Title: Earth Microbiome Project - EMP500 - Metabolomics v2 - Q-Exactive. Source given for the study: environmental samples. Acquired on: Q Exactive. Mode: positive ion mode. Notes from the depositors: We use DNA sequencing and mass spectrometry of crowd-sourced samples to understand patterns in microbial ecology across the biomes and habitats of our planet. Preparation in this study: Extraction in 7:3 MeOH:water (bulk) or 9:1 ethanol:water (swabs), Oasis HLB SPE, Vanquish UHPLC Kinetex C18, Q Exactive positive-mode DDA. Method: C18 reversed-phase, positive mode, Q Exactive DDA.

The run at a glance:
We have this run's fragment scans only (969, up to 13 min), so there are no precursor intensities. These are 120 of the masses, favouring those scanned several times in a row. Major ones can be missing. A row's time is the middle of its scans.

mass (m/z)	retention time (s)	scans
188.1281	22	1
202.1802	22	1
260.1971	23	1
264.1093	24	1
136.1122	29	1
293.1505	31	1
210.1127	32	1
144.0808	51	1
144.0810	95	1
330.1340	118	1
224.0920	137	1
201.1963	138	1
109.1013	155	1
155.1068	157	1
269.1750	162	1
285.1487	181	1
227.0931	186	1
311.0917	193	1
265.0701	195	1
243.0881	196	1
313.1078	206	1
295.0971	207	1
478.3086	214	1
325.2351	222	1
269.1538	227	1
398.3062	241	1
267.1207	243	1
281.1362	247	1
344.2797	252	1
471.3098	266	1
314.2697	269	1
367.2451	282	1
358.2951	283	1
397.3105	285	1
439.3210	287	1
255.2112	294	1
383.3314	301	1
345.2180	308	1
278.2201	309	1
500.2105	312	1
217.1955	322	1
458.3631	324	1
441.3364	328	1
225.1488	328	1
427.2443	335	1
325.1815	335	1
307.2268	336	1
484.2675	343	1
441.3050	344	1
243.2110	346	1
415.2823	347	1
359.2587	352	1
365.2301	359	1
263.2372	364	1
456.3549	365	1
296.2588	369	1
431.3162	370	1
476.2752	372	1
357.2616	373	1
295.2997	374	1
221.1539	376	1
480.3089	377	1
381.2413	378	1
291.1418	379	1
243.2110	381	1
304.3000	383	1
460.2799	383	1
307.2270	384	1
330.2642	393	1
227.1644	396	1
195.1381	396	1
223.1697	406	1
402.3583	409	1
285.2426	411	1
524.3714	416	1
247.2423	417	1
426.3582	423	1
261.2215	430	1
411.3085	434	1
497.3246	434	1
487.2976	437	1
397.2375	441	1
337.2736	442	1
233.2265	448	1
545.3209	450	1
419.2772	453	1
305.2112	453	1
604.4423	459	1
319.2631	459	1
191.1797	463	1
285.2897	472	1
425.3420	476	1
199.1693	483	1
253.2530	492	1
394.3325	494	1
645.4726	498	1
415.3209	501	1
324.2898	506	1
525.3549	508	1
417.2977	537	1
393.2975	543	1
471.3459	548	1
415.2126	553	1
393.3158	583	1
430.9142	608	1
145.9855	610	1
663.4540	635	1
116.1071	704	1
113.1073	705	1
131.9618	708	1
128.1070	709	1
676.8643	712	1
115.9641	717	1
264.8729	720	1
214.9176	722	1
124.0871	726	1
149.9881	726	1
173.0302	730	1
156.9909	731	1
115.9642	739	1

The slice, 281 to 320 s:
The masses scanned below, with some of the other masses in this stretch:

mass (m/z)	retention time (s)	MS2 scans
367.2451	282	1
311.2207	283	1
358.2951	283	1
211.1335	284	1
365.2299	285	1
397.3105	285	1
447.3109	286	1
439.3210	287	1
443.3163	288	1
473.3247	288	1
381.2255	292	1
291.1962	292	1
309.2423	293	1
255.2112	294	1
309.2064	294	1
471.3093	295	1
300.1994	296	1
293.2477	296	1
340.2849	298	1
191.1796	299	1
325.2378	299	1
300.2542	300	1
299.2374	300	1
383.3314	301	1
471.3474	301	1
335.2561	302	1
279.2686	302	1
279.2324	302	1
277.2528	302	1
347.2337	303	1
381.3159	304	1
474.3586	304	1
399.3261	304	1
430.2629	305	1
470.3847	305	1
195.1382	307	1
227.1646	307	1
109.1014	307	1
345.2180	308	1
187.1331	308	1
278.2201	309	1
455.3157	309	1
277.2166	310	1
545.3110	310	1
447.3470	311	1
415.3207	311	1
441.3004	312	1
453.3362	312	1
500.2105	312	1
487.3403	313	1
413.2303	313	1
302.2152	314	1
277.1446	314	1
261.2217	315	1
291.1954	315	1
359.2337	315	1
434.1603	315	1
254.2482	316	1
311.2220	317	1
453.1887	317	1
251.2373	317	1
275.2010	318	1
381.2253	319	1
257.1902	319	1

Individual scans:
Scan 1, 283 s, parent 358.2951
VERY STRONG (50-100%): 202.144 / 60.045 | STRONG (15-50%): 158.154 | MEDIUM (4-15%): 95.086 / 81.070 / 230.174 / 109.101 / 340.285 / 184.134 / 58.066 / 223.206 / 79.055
Best ion formula, uncertain: C20H40NO4+. A better scan would help confirm this. (p = 0.80).
Assigned peaks: 58.066 = C3H8N+; 60.045 = C2H6NO+; 79.055 = C6H7+; 81.070 = C6H9+; 95.086 = C7H11+; 109.101 = C8H13+; 158.154 = C9H20NO+; 184.134 = C10H18NO2+ (C10H22O2 lost); 202.144 = C10H20NO3+ (C10H20O lost); 223.206 = C15H27O+ (C5H13NO3 lost); 340.285 = C20H38NO3+ (H2O lost)

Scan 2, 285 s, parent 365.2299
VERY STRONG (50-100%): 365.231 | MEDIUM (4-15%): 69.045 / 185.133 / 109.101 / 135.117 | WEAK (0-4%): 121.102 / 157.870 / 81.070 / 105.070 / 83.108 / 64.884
Composition C19H34NaO5+; not identified further. Another ion of the same compound would help confirm this. (p = 0.97).
Assigned peaks: 81.070 = C6H9+; 105.070 = C8H9+; 109.101 = C8H13+; 185.133 = C14H17+; 365.231 = C19H34NaO5+ precursor

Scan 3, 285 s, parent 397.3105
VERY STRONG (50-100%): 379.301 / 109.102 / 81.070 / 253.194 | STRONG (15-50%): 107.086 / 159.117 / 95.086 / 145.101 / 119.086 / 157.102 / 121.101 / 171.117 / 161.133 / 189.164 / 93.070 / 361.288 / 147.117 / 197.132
Composition C27H41O2+; not identified further. (p = 1.00). Likely class: Steroids and steroid derivatives.
Assigned peaks: 81.070 = C6H9+; 93.070 = C7H9+; 95.086 = C7H11+; 107.086 = C8H11+; 109.102 = C8H13+; 119.086 = C9H11+; 145.101 = C11H13+; 147.117 = C11H15+; 157.102 = C12H13+; 159.117 = C12H15+; 161.133 = C12H17+; 171.117 = C13H15+; 189.164 = C14H21+; 197.132 = C15H17+; 253.194 = C19H25+ (C8H16O2 lost); 361.288 = C27H37+ (2 H2O lost)

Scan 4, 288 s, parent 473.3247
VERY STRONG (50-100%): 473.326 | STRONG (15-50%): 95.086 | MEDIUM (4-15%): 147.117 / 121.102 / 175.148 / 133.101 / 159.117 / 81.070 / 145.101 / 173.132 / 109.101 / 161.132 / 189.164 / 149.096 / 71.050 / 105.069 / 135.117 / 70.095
Best ion formula, uncertain: C29H45O5+. (p = 0.78).
Assigned peaks: 71.050 = C4H7O+; 81.070 = C6H9+; 95.086 = C7H11+; 105.069 = C8H9+; 109.101 = C8H13+; 133.101 = C10H13+; 145.101 = C11H13+; 147.117 = C11H15+; 149.096 = C10H13O+; 159.117 = C12H15+; 161.132 = C12H17+; 175.148 = C13H19+; 189.164 = C14H21+; 473.326 = C29H45O5+ precursor

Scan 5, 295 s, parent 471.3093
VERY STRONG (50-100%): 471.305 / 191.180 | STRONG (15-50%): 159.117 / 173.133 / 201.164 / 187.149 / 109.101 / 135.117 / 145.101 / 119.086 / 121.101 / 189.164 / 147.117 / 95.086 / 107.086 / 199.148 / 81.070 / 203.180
Small ions: 173.133 C13H17+, 159.117 C12H15+, 147.117 C11H15+, 145.101 C11H13+, 119.086 C9H11+, 109.101 C8H13+, 107.086 C8H11+, 95.086 C7H11+, 81.070 C6H9+.

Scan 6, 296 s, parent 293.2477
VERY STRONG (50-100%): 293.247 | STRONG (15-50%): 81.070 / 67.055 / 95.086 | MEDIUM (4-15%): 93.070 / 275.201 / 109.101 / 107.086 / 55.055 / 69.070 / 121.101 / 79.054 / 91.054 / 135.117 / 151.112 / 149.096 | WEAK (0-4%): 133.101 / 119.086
Tentatively the lipid FA 18:3 methyl ester (C19H32O2, [M+H]+). (p = 0.57).
Assigned peaks: 55.055 = C4H7+; 67.055 = C5H7+; 69.070 = C5H9+; 79.054 = C6H7+; 81.070 = C6H9+; 91.054 = C7H7+; 93.070 = C7H9+; 95.086 = C7H11+ (C12H22O2 lost); 107.086 = C8H11+ (C11H22O2 lost); 109.101 = C8H13+ (C11H20O2 lost); 119.086 = C9H11+ (C10H22O2 lost); 133.101 = C10H13+ (C9H20O2 lost); 149.096 = C10H13O+ (C9H20O lost); 151.112 = C10H15O+ (C9H18O lost); 293.247 = C19H33O2+ precursor

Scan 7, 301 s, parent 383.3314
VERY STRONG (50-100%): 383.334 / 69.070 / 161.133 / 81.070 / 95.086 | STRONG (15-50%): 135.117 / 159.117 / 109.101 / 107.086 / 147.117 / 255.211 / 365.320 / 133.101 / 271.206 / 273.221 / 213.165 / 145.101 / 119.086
Composition C27H43O+; not identified further. (p = 0.99). Likely class: Steroids and steroid derivatives.
Structure candidates, most likely first: CC(C)=CCC=C(C)C1CCC2C3CC=C4CC(O)CCC4(C)C3CCC12C as [M+H]+, p=0.19; CC(C)=CCC(O)C(C)C1CCC2C3CC=C4CC(O)CCC4(C)C3CCC12C as [M+H-H2O]+, p=0.07; CC(C=CC1CC1C)C1CCC2C3CCC4=CC(O)CCC4(C)C3CCC12C as [M+H]+, p=0.06; none of these, p=0.68
Assigned peaks: 69.070 = C5H9+; 81.070 = C6H9+; 95.086 = C7H11+; 107.086 = C8H11+; 109.101 = C8H13+; 119.086 = C9H11+; 133.101 = C10H13+; 145.101 = C11H13+; 147.117 = C11H15+; 159.117 = C12H15+; 161.133 = C12H17+; 213.165 = C16H21+ (C11H22O lost); 255.211 = C19H27+ (C8H16O lost); 271.206 = C19H27O+ (C8H16 lost); 273.221 = C19H29O+ (C8H14 lost); 365.320 = C27H41+ (H2O lost); 383.334 = C27H43O+ precursor

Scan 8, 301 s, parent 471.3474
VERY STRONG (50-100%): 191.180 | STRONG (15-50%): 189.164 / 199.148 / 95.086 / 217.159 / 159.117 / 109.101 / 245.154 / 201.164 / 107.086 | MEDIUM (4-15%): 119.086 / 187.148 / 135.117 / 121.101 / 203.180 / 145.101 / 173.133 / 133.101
Ion C30H47O4+, likely [M+H]+ of C30H46O4; structure open. (p = 0.94). Likely class: Prenol lipids.
Assigned peaks: 95.086 = C7H11+; 107.086 = C8H11+; 109.101 = C8H13+; 119.086 = C9H11+; 133.101 = C10H13+; 145.101 = C11H13+; 159.117 = C12H15+; 173.133 = C13H17+; 187.148 = C14H19+; 189.164 = C14H21+; 191.180 = C14H23+; 199.148 = C15H19+; 201.164 = C15H21+; 203.180 = C15H23+; 217.159 = C15H21O+; 245.154 = C16H21O2+

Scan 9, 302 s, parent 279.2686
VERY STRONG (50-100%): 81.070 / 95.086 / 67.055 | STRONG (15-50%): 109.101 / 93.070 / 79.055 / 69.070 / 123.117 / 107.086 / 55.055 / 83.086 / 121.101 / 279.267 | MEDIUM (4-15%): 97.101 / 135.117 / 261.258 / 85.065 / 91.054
Composition C19H35O+; not identified further. (p = 1.00).
Assigned peaks: 55.055 = C4H7+; 67.055 = C5H7+; 69.070 = C5H9+; 79.055 = C6H7+; 81.070 = C6H9+ (C13H26O lost); 83.086 = C6H11+ (C13H24O lost); 85.065 = C5H9O+ (C14H26 lost); 91.054 = C7H7+; 93.070 = C7H9+ (C12H26O lost); 95.086 = C7H11+ (C12H24O lost); 97.101 = C7H13+ (C12H22O lost); 107.086 = C8H11+ (C11H24O lost); 109.101 = C8H13+ (C11H22O lost); 123.117 = C9H15+ (C10H20O lost); 261.258 = C19H33+ (H2O lost); 279.267 = C19H35O+ precursor

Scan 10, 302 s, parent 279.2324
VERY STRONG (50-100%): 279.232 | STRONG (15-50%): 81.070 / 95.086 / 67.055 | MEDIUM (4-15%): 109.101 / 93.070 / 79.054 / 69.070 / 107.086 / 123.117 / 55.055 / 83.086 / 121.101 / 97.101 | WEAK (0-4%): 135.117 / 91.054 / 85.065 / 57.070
Composition C18H31O2+; not identified further. (p = 1.00). Likely class: Fatty Acyls.
Assigned peaks: 55.055 = C4H7+; 57.070 = C4H9+; 67.055 = C5H7+; 69.070 = C5H9+; 79.054 = C6H7+; 81.070 = C6H9+ (C12H22O2 lost); 83.086 = C6H11+ (C12H20O2 lost); 85.065 = C5H9O+ (C13H22O lost); 91.054 = C7H7+ (C11H24O2 lost); 93.070 = C7H9+ (C11H22O2 lost); 95.086 = C7H11+ (C11H20O2 lost); 97.101 = C7H13+ (C11H18O2 lost); 107.086 = C8H11+ (C10H20O2 lost); 109.101 = C8H13+ (C10H18O2 lost); 123.117 = C9H15+ (C9H16O2 lost); 279.232 = C18H31O2+ precursor

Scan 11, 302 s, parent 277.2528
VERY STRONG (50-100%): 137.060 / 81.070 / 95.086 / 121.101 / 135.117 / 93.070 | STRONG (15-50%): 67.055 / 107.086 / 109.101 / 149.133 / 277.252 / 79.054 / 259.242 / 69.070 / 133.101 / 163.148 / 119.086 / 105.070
Composition C19H33O+; not identified further. (p = 1.00).
Structure candidates for C19H32O [M+H]+, most likely first: 5alpha-Androstan-3beta-ol, CC12CCCC1C1CCC3CC(O)CCC3(C)C1CC2, p=0.11; none of these, p=0.89
Assigned peaks: 67.055 = C5H7+; 69.070 = C5H9+; 79.054 = C6H7+ (C13H26O lost); 81.070 = C6H9+ (C13H24O lost); 93.070 = C7H9+ (C12H24O lost); 95.086 = C7H11+ (C12H22O lost); 105.070 = C8H9+ (C11H24O lost); 107.086 = C8H11+ (C11H22O lost); 109.101 = C8H13+ (C11H20O lost); 119.086 = C9H11+ (C10H22O lost); 133.101 = C10H13+ (C9H20O lost); 149.133 = C11H17+ (C8H16O lost); 163.148 = C12H19+ (C7H14O lost); 259.242 = C19H31+ (H2O lost); 277.252 = C19H33O+ precursor

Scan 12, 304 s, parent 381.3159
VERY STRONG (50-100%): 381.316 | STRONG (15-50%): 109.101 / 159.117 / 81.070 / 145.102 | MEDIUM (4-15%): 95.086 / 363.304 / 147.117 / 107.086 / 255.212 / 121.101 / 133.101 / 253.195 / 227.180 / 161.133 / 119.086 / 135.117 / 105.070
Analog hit: 24-oxocholesterol (LMST01010133) | CC(C)C(=O)CCC(C)C1CCC2C3CC=C4CC(O)CCC4(C)C3CCC12C | [M+H-H2O]+ | delta -2.0157 | -H2. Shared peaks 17, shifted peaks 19. Ion formula C27H41O+. The formula is firmer than the structure.
Assigned peaks: 81.070 = C6H9+; 95.086 = C7H11+; 105.070 = C8H9+; 107.086 = C8H11+; 109.101 = C8H13+; 119.086 = C9H11+; 133.101 = C10H13+; 145.102 = C11H13+; 147.117 = C11H15+; 159.117 = C12H15+; 161.133 = C12H17+; 227.180 = C17H23+ (C10H18O lost); 253.195 = C19H25+ (C8H16O lost); 255.212 = C19H27+ (C8H14O lost); 363.304 = C27H39+ (H2O lost); 381.316 = C27H41O+ precursor

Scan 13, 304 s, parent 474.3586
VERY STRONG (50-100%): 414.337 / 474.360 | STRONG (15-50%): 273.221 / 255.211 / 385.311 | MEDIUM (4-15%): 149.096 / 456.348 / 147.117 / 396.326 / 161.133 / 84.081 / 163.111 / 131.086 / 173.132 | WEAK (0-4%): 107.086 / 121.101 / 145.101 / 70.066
Composition C29H48NO4+; not identified further. (p = 1.00). Likely class: Steroids and steroid derivatives.
Assigned peaks: 84.081 = C5H10N+; 131.086 = C10H11+; 147.117 = C11H15+; 149.096 = C10H13O+; 161.133 = C12H17+; 163.111 = C11H15O+; 173.132 = C13H17+; 255.211 = C19H27+; 273.221 = C19H29O+; 385.311 = C26H41O2+ (C3H7NO2 lost); 396.326 = C27H42NO+ (C2H6O3 lost); 414.337 = C27H44NO2+ (C2H4O2 lost); 456.348 = C29H46NO3+ (H2O lost); 474.360 = C29H48NO4+ precursor

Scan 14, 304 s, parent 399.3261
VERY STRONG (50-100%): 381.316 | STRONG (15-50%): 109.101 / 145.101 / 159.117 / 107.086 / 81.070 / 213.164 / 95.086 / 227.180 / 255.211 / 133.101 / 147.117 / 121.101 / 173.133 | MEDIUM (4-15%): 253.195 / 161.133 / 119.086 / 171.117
Composition C27H43O2+; not identified further. (p = 1.00). Likely class: Steroids and steroid derivatives.
Assigned peaks: 81.070 = C6H9+; 95.086 = C7H11+; 107.086 = C8H11+; 109.101 = C8H13+; 119.086 = C9H11+; 133.101 = C10H13+; 145.101 = C11H13+; 147.117 = C11H15+; 159.117 = C12H15+; 161.133 = C12H17+; 171.117 = C13H15+; 173.133 = C13H17+; 213.164 = C16H21+ (C11H22O2 lost); 227.180 = C17H23+ (C10H20O2 lost); 253.195 = C19H25+ (C8H18O2 lost); 255.211 = C19H27+ (C8H16O2 lost); 381.316 = C27H41O+ (H2O lost)

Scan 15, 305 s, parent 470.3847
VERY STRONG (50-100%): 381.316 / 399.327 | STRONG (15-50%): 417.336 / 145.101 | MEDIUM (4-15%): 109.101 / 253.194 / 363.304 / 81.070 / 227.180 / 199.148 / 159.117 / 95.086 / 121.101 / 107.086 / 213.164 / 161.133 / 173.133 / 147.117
Ion C27H52NO5+, likely [M+NH4]+ of C27H48O5; structure open. (p = 0.97). Likely class: Steroids and steroid derivatives.
Structure candidates for C27H48O5 [M+NH4]+, most likely first: 5beta-Bufol, CC(CCCC(C)(O)CO)C1CCC2C3C(O)CC4CC(O)CCC4(C)C3CC(O)C12C, p=0.09; 5alpha-cholestan-3beta,6alpha,8beta,15alpha,24S-triol, CC(C)C(O)CCC(C)C1CC(O)C2C1(C)CCC1C3(C)CCC(O)CC3C(O)CC12O, p=0.06; none of these, p=0.85
Assigned peaks: 81.070 = C6H9+; 95.086 = C7H11+; 107.086 = C8H11+; 109.101 = C8H13+; 145.101 = C11H13+; 147.117 = C11H15+; 159.117 = C12H15+; 161.133 = C12H17+; 173.133 = C13H17+; 199.148 = C15H19+; 213.164 = C16H21+; 227.180 = C17H23+; 381.316 = C27H41O+; 399.327 = C27H43O2+; 417.336 = C27H45O3+ (2 H2O + NH3 lost)

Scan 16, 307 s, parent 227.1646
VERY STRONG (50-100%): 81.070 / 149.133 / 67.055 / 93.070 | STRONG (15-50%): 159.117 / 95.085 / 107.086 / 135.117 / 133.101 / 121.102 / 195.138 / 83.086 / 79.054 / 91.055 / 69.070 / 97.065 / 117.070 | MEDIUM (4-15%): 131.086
Composition C13H23O3+; not identified further. (p = 1.00). Likely class: Fatty Acyls.
Assigned peaks: 67.055 = C5H7+ (C8H16O3 lost); 69.070 = C5H9+ (C8H14O3 lost); 79.054 = C6H7+ (C7H16O3 lost); 81.070 = C6H9+ (C7H14O3 lost); 83.086 = C6H11+ (C7H12O3 lost); 91.055 = C7H7+; 93.070 = C7H9+ (C6H14O3 lost); 95.085 = C7H11+ (C6H12O3 lost); 97.065 = C6H9O+ (C7H14O2 lost); 107.086 = C8H11+ (C5H12O3 lost); 117.070 = C9H9+; 131.086 = C10H11+; 133.101 = C10H13+; 149.133 = C11H17+ (C2H6O3 lost); 159.117 = C12H15+; 195.138 = C12H19O2+ (CH4O lost)

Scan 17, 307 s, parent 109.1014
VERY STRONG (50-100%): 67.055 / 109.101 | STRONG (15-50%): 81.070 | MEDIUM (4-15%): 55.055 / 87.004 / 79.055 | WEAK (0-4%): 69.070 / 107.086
Composition C8H13+; not identified further. (p = 1.00).
Assigned peaks: 55.055 = C4H7+ (C4H6 lost); 67.055 = C5H7+ (C3H6 lost); 79.055 = C6H7+ (C2H6 lost); 81.070 = C6H9+ (C2H4 lost); 109.101 = C8H13+ precursor

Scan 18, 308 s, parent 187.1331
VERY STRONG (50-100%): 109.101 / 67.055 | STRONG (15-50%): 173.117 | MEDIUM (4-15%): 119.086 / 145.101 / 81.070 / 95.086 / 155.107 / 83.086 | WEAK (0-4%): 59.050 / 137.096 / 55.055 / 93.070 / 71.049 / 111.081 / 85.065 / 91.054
Ion C10H19O3+, likely [M+H]+ of C10H18O3; structure open. (p = 0.99).
Structure candidates for C10H18O3 [M+H]+, most likely first: Methyl 9-oxononanoate, COC(=O)CCCCCCCC=O, p=0.18; none of these, p=0.82
Assigned peaks: 67.055 = C5H7+ (C5H12O3 lost); 81.070 = C6H9+ (C4H10O3 lost); 83.086 = C6H11+ (C4H8O3 lost); 95.086 = C7H11+ (C3H8O3 lost); 109.101 = C8H13+ (C2H6O3 lost); 119.086 = C9H11+; 155.107 = C9H15O2+ (CH4O lost); 173.117 = C9H17O3+ (CH2 lost)

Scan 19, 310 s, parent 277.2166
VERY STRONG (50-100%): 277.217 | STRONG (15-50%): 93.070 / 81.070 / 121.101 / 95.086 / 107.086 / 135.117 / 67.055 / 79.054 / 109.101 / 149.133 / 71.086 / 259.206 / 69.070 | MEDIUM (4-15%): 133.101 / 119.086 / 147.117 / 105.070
Composition C18H29O2+; not identified further. (p = 1.00).
Assigned peaks: 67.055 = C5H7+; 69.070 = C5H9+; 71.086 = C5H11+; 79.054 = C6H7+ (C12H22O2 lost); 81.070 = C6H9+ (C12H20O2 lost); 93.070 = C7H9+ (C11H20O2 lost); 95.086 = C7H11+ (C11H18O2 lost); 105.070 = C8H9+ (C10H20O2 lost); 107.086 = C8H11+ (C10H18O2 lost); 109.101 = C8H13+ (C10H16O2 lost); 119.086 = C9H11+ (C9H18O2 lost); 133.101 = C10H13+ (C8H16O2 lost); 147.117 = C11H15+ (C7H14O2 lost); 149.133 = C11H17+ (C7H12O2 lost); 259.206 = C18H27O+ (H2O lost); 277.217 = C18H29O2+ precursor

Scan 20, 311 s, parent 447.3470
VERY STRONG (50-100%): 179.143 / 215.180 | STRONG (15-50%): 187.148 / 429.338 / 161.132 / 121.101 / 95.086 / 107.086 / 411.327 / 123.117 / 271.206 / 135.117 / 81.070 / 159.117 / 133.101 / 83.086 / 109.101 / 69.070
Composition C28H47O4+; not identified further. (p = 0.98).
Assigned peaks: 69.070 = C5H9+; 81.070 = C6H9+; 83.086 = C6H11+; 95.086 = C7H11+; 107.086 = C8H11+; 109.101 = C8H13+; 123.117 = C9H15+; 133.101 = C10H13+; 159.117 = C12H15+; 161.132 = C12H17+; 179.143 = C12H19O+; 187.148 = C14H19+; 215.180 = C16H23+; 271.206 = C19H27O+ (C9H20O3 lost); 411.327 = C28H43O2+ (2 H2O lost); 429.338 = C28H45O3+ (H2O lost)

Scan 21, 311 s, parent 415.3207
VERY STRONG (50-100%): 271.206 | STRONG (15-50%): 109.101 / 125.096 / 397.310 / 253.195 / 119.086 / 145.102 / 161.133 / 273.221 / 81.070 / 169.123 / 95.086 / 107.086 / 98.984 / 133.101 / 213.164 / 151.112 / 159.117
Composition C27H43O3+; not identified further. (p = 1.00).
Structure candidates for C27H42O3 [M+H]+, most likely first: Pseudodiosgenin, CC1=C(CCC(C)CO)OC2CC3C4CC=C5CC(O)CCC5(C)C4CCC3(C)C12, p=0.05; CC1CCC2(OC1)OC1CC3C4CC=C5CC(O)CCC5(C)C4CCC3C1(C)C2C, p=0.05; none of these, p=0.90
Assigned peaks: 81.070 = C6H9+; 95.086 = C7H11+; 107.086 = C8H11+; 109.101 = C8H13+; 119.086 = C9H11+; 125.096 = C8H13O+; 133.101 = C10H13+; 145.102 = C11H13+; 151.112 = C10H15O+; 159.117 = C12H15+; 161.133 = C12H17+; 169.123 = C10H17O2+; 213.164 = C16H21+; 253.195 = C19H25+ (C8H18O3 lost); 271.206 = C19H27O+ (C8H16O2 lost); 273.221 = C19H29O+ (C8H14O2 lost); 397.310 = C27H41O2+ (H2O lost)

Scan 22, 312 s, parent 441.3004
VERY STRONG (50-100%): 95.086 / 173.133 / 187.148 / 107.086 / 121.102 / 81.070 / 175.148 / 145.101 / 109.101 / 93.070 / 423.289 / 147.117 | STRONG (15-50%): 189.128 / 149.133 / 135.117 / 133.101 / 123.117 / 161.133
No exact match. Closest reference: Asiatic Acid, CC1CCC2(C(=O)O)CCC3(C)C(=CCC4C5(C)CC(O)C(O)C(C)(CO)C5CCC43C)C2C1C ([M+H-H2O]+ 471.3469), shifted by -30.0470 (-C2H6). 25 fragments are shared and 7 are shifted. Ion formula C28H41O4+. The link is tentative.
Assigned peaks: 81.070 = C6H9+; 93.070 = C7H9+; 95.086 = C7H11+; 107.086 = C8H11+; 109.101 = C8H13+; 133.101 = C10H13+; 145.101 = C11H13+; 147.117 = C11H15+; 149.133 = C11H17+; 161.133 = C12H17+; 173.133 = C13H17+; 175.148 = C13H19+; 187.148 = C14H19+; 189.128 = C13H17O+; 423.289 = C28H39O3+ (H2O lost)

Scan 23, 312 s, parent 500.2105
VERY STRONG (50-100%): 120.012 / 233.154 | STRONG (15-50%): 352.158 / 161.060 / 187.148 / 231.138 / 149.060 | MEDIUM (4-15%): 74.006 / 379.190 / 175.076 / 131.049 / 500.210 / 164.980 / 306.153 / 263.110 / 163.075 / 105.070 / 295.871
Tentative formulas, best first: C27H34NO6S+ 0.77. Top candidate: [M+H]+ of C27H33NO6S. Assuming C27H34NO6S+: assigned ions: 379.190 C24H27O4+, 352.158 C18H26NO4S+, 306.153 C17H24NO2S+, 263.110 C15H19O2S+, 233.154 C15H21O2+, 231.138 C15H19O2+, 187.148 C14H19+, 175.076 C11H11O2+, 163.075 C10H11O2+, 161.060 C10H9O2+, 149.060 C9H9O2+, 131.049 C9H7O+, 120.012 C3H6NO2S+, 105.070 C8H9+, 74.006 C2H4NS+.

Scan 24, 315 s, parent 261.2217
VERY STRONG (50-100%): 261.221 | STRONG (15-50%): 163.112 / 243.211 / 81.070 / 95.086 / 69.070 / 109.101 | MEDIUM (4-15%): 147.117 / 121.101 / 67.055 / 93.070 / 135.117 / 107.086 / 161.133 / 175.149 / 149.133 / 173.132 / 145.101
Composition C18H29O+; not identified further. (p = 1.00).
Assigned peaks: 67.055 = C5H7+ (C13H22O lost); 69.070 = C5H9+ (C13H20O lost); 81.070 = C6H9+ (C12H20O lost); 93.070 = C7H9+ (C11H20O lost); 95.086 = C7H11+ (C11H18O lost); 107.086 = C8H11+ (C10H18O lost); 109.101 = C8H13+ (C10H16O lost); 145.101 = C11H13+ (C7H16O lost); 147.117 = C11H15+ (C7H14O lost); 149.133 = C11H17+ (C7H12O lost); 161.133 = C12H17+ (C6H12O lost); 163.112 = C11H15O+ (C7H14 lost); 173.132 = C13H17+ (C5H12O lost); 175.149 = C13H19+ (C5H10O lost); 243.211 = C18H27+ (H2O lost); 261.221 = C18H29O+ precursor

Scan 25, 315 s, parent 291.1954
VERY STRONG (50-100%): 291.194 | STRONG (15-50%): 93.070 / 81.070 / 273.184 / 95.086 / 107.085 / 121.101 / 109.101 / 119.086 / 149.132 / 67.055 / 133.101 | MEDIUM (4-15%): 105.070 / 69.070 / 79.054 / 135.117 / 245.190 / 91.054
Composition C18H27O3+; not identified further. (p = 1.00).
Assigned peaks: 67.055 = C5H7+; 69.070 = C5H9+; 79.054 = C6H7+; 81.070 = C6H9+; 91.054 = C7H7+; 93.070 = C7H9+ (C11H18O3 lost); 95.086 = C7H11+ (C11H16O3 lost); 105.070 = C8H9+ (C10H18O3 lost); 107.085 = C8H11+ (C10H16O3 lost); 109.101 = C8H13+ (C10H14O3 lost); 119.086 = C9H11+ (C9H16O3 lost); 133.101 = C10H13+ (C8H14O3 lost); 149.132 = C11H17+ (C7H10O3 lost); 245.190 = C17H25O+ (CH2O2 lost); 291.194 = C18H27O3+ precursor

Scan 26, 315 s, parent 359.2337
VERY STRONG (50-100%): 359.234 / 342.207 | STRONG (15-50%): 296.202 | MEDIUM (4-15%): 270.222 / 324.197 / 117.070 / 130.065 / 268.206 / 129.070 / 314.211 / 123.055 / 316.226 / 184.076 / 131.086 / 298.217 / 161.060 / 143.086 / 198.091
Best ion formula, uncertain: C21H31N2O3+. (p = 0.85).
Assigned peaks: 117.070 = C9H9+; 123.055 = C6H7N2O+; 129.070 = C10H9+; 130.065 = C9H8N+; 131.086 = C10H11+; 143.086 = C11H11+; 161.060 = C10H9O2+ (C11H22N2O lost); 184.076 = C12H10NO+ (C9H21NO2 lost); 198.091 = C13H12NO+ (C8H19NO2 lost); 268.206 = C19H26N+ (C2H5NO3 lost); 270.222 = C19H28N+ (C2H3NO3 lost); 296.202 = C20H26NO+ (CH5NO2 lost); 298.217 = C20H28NO+ (CH3NO2 lost); 314.211 = C20H28NO2+ (CH3NO lost); 324.197 = C21H26NO2+ (H2O + NH3 lost); 342.207 = C21H28NO3+ (NH3 lost); 359.234 = C21H31N2O3+ precursor

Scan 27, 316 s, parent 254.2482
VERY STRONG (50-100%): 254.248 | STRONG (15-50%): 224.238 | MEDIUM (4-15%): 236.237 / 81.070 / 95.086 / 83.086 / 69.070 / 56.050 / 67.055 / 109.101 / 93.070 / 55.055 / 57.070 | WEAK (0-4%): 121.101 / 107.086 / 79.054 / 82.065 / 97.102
Composition C16H32NO+; not identified further. (p = 1.00).
Assigned peaks: 55.055 = C4H7+ (C12H25NO lost); 56.050 = C3H6N+ (C13H26O lost); 57.070 = C4H9+ (C12H23NO lost); 67.055 = C5H7+ (C11H25NO lost); 69.070 = C5H9+ (C11H23NO lost); 79.054 = C6H7+; 81.070 = C6H9+ (C10H23NO lost); 82.065 = C5H8N+ (C11H24O lost); 83.086 = C6H11+ (C10H21NO lost); 93.070 = C7H9+; 95.086 = C7H11+ (C9H21NO lost); 97.102 = C7H13+ (C9H19NO lost); 107.086 = C8H11+; 109.101 = C8H13+ (C8H19NO lost); 224.238 = C15H30N+ (CH2O lost); 236.237 = C16H30N+ (H2O lost); 254.248 = C16H32NO+ precursor

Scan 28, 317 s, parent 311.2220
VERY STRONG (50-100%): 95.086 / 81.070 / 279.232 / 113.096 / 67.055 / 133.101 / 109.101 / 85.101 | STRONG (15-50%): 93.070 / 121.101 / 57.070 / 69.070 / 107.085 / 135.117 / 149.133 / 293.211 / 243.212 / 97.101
Composition C18H31O4+; not identified further. (p = 1.00).
Assigned peaks: 57.070 = C4H9+; 67.055 = C5H7+; 69.070 = C5H9+; 81.070 = C6H9+; 85.101 = C6H13+; 93.070 = C7H9+; 95.086 = C7H11+; 97.101 = C7H13+; 107.085 = C8H11+; 109.101 = C8H13+; 113.096 = C7H13O+ (C11H18O3 lost); 133.101 = C10H13+ (C8H18O4 lost); 149.133 = C11H17+ (C7H14O4 lost); 293.211 = C18H29O3+ (H2O lost)

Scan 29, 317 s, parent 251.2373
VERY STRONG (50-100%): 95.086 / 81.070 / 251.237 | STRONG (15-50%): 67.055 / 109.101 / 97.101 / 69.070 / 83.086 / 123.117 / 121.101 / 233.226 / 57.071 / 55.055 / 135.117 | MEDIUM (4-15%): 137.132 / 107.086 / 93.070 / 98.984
Composition C17H31O+; not identified further. (p = 1.00).
Assigned peaks: 55.055 = C4H7+ (C13H24O lost); 57.071 = C4H9+ (C13H22O lost); 67.055 = C5H7+ (C12H24O lost); 69.070 = C5H9+ (C12H22O lost); 81.070 = C6H9+ (C11H22O lost); 83.086 = C6H11+ (C11H20O lost); 93.070 = C7H9+ (C10H22O lost); 95.086 = C7H11+ (C10H20O lost); 97.101 = C7H13+ (C10H18O lost); 107.086 = C8H11+ (C9H20O lost); 109.101 = C8H13+ (C9H18O lost); 123.117 = C9H15+ (C8H16O lost); 137.132 = C10H17+ (C7H14O lost); 233.226 = C17H29+ (H2O lost); 251.237 = C17H31O+ precursor

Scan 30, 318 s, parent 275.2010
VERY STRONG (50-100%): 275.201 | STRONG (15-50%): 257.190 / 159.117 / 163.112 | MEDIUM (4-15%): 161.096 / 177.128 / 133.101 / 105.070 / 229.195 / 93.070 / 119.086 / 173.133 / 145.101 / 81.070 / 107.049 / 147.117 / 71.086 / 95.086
Composition C18H27O2+; not identified further. (p = 1.00).
Assigned peaks: 71.086 = C5H11+; 81.070 = C6H9+ (C12H18O2 lost); 93.070 = C7H9+ (C11H18O2 lost); 95.086 = C7H11+ (C11H16O2 lost); 105.070 = C8H9+ (C10H18O2 lost); 107.049 = C7H7O+ (C11H20O lost); 119.086 = C9H11+ (C9H16O2 lost); 133.101 = C10H13+ (C8H14O2 lost); 145.101 = C11H13+ (C7H14O2 lost); 147.117 = C11H15+ (C7H12O2 lost); 159.117 = C12H15+ (C6H12O2 lost); 161.096 = C11H13O+ (C7H14O lost); 163.112 = C11H15O+ (C7H12O lost); 173.133 = C13H17+ (C5H10O2 lost); 177.128 = C12H17O+ (C6H10O lost); 229.195 = C17H25+ (CH2O2 lost); 257.190 = C18H25O+ (H2O lost); 275.201 = C18H27O2+ precursor

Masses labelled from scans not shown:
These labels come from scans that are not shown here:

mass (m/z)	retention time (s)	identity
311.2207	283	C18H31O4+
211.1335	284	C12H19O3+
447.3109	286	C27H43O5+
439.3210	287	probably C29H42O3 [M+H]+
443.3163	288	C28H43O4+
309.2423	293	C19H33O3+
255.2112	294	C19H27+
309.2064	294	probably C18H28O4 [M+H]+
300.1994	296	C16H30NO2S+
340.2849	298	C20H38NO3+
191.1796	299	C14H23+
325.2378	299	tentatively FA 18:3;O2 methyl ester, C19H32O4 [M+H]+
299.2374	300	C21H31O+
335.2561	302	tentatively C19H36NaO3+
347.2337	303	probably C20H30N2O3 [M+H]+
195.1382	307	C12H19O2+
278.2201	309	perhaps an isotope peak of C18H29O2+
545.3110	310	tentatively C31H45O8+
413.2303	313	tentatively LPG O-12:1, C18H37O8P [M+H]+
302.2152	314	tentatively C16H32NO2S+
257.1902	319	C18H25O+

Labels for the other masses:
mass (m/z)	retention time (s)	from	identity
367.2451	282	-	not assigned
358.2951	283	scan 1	tentatively C20H40NO4+
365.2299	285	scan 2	probably C19H34NaO5+
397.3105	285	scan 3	C27H41O2+
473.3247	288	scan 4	tentatively C29H45O5+
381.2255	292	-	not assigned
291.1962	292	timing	probably [M+H-H2O]+ of the molecule that gives 309.2064 (C18H28O4)
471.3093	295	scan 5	not assigned
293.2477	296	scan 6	tentatively FA 18:3 methyl ester, C19H32O2 [M+H]+
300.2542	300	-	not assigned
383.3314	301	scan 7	C27H43O+
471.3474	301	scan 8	probably C30H46O4 [M+H]+
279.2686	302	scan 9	C19H35O+
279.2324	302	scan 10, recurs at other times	C18H31O2+ (perhaps background, or a peak's tail)
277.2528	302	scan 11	C19H33O+
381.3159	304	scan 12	C27H41O+
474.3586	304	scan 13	C29H48NO4+
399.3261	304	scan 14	C27H43O2+
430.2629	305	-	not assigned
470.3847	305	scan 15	probably C27H48O5 [M+NH4]+
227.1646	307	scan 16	C13H23O3+
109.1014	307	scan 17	C8H13+
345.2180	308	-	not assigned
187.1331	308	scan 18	probably C10H18O3 [M+H]+
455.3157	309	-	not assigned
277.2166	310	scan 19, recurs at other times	C18H29O2+ (perhaps background, or a peak's tail)
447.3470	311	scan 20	C28H47O4+
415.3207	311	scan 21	C27H43O3+
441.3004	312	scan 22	C28H41O4+
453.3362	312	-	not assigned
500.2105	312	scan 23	not assigned
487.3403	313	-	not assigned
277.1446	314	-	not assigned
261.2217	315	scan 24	C18H29O+
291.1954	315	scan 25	C18H27O3+
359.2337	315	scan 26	tentatively C21H31N2O3+
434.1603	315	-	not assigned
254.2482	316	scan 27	C16H32NO+
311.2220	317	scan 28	C18H31O4+
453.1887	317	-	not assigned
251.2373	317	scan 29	C17H31O+
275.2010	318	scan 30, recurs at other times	C18H27O2+ (perhaps background, or a peak's tail)
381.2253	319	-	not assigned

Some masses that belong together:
- At 294 s, 2 masses probably come from one molecule, C18H28O4: 309.2064 [M+H]+ and 291.1962 [M+H-H2O]+.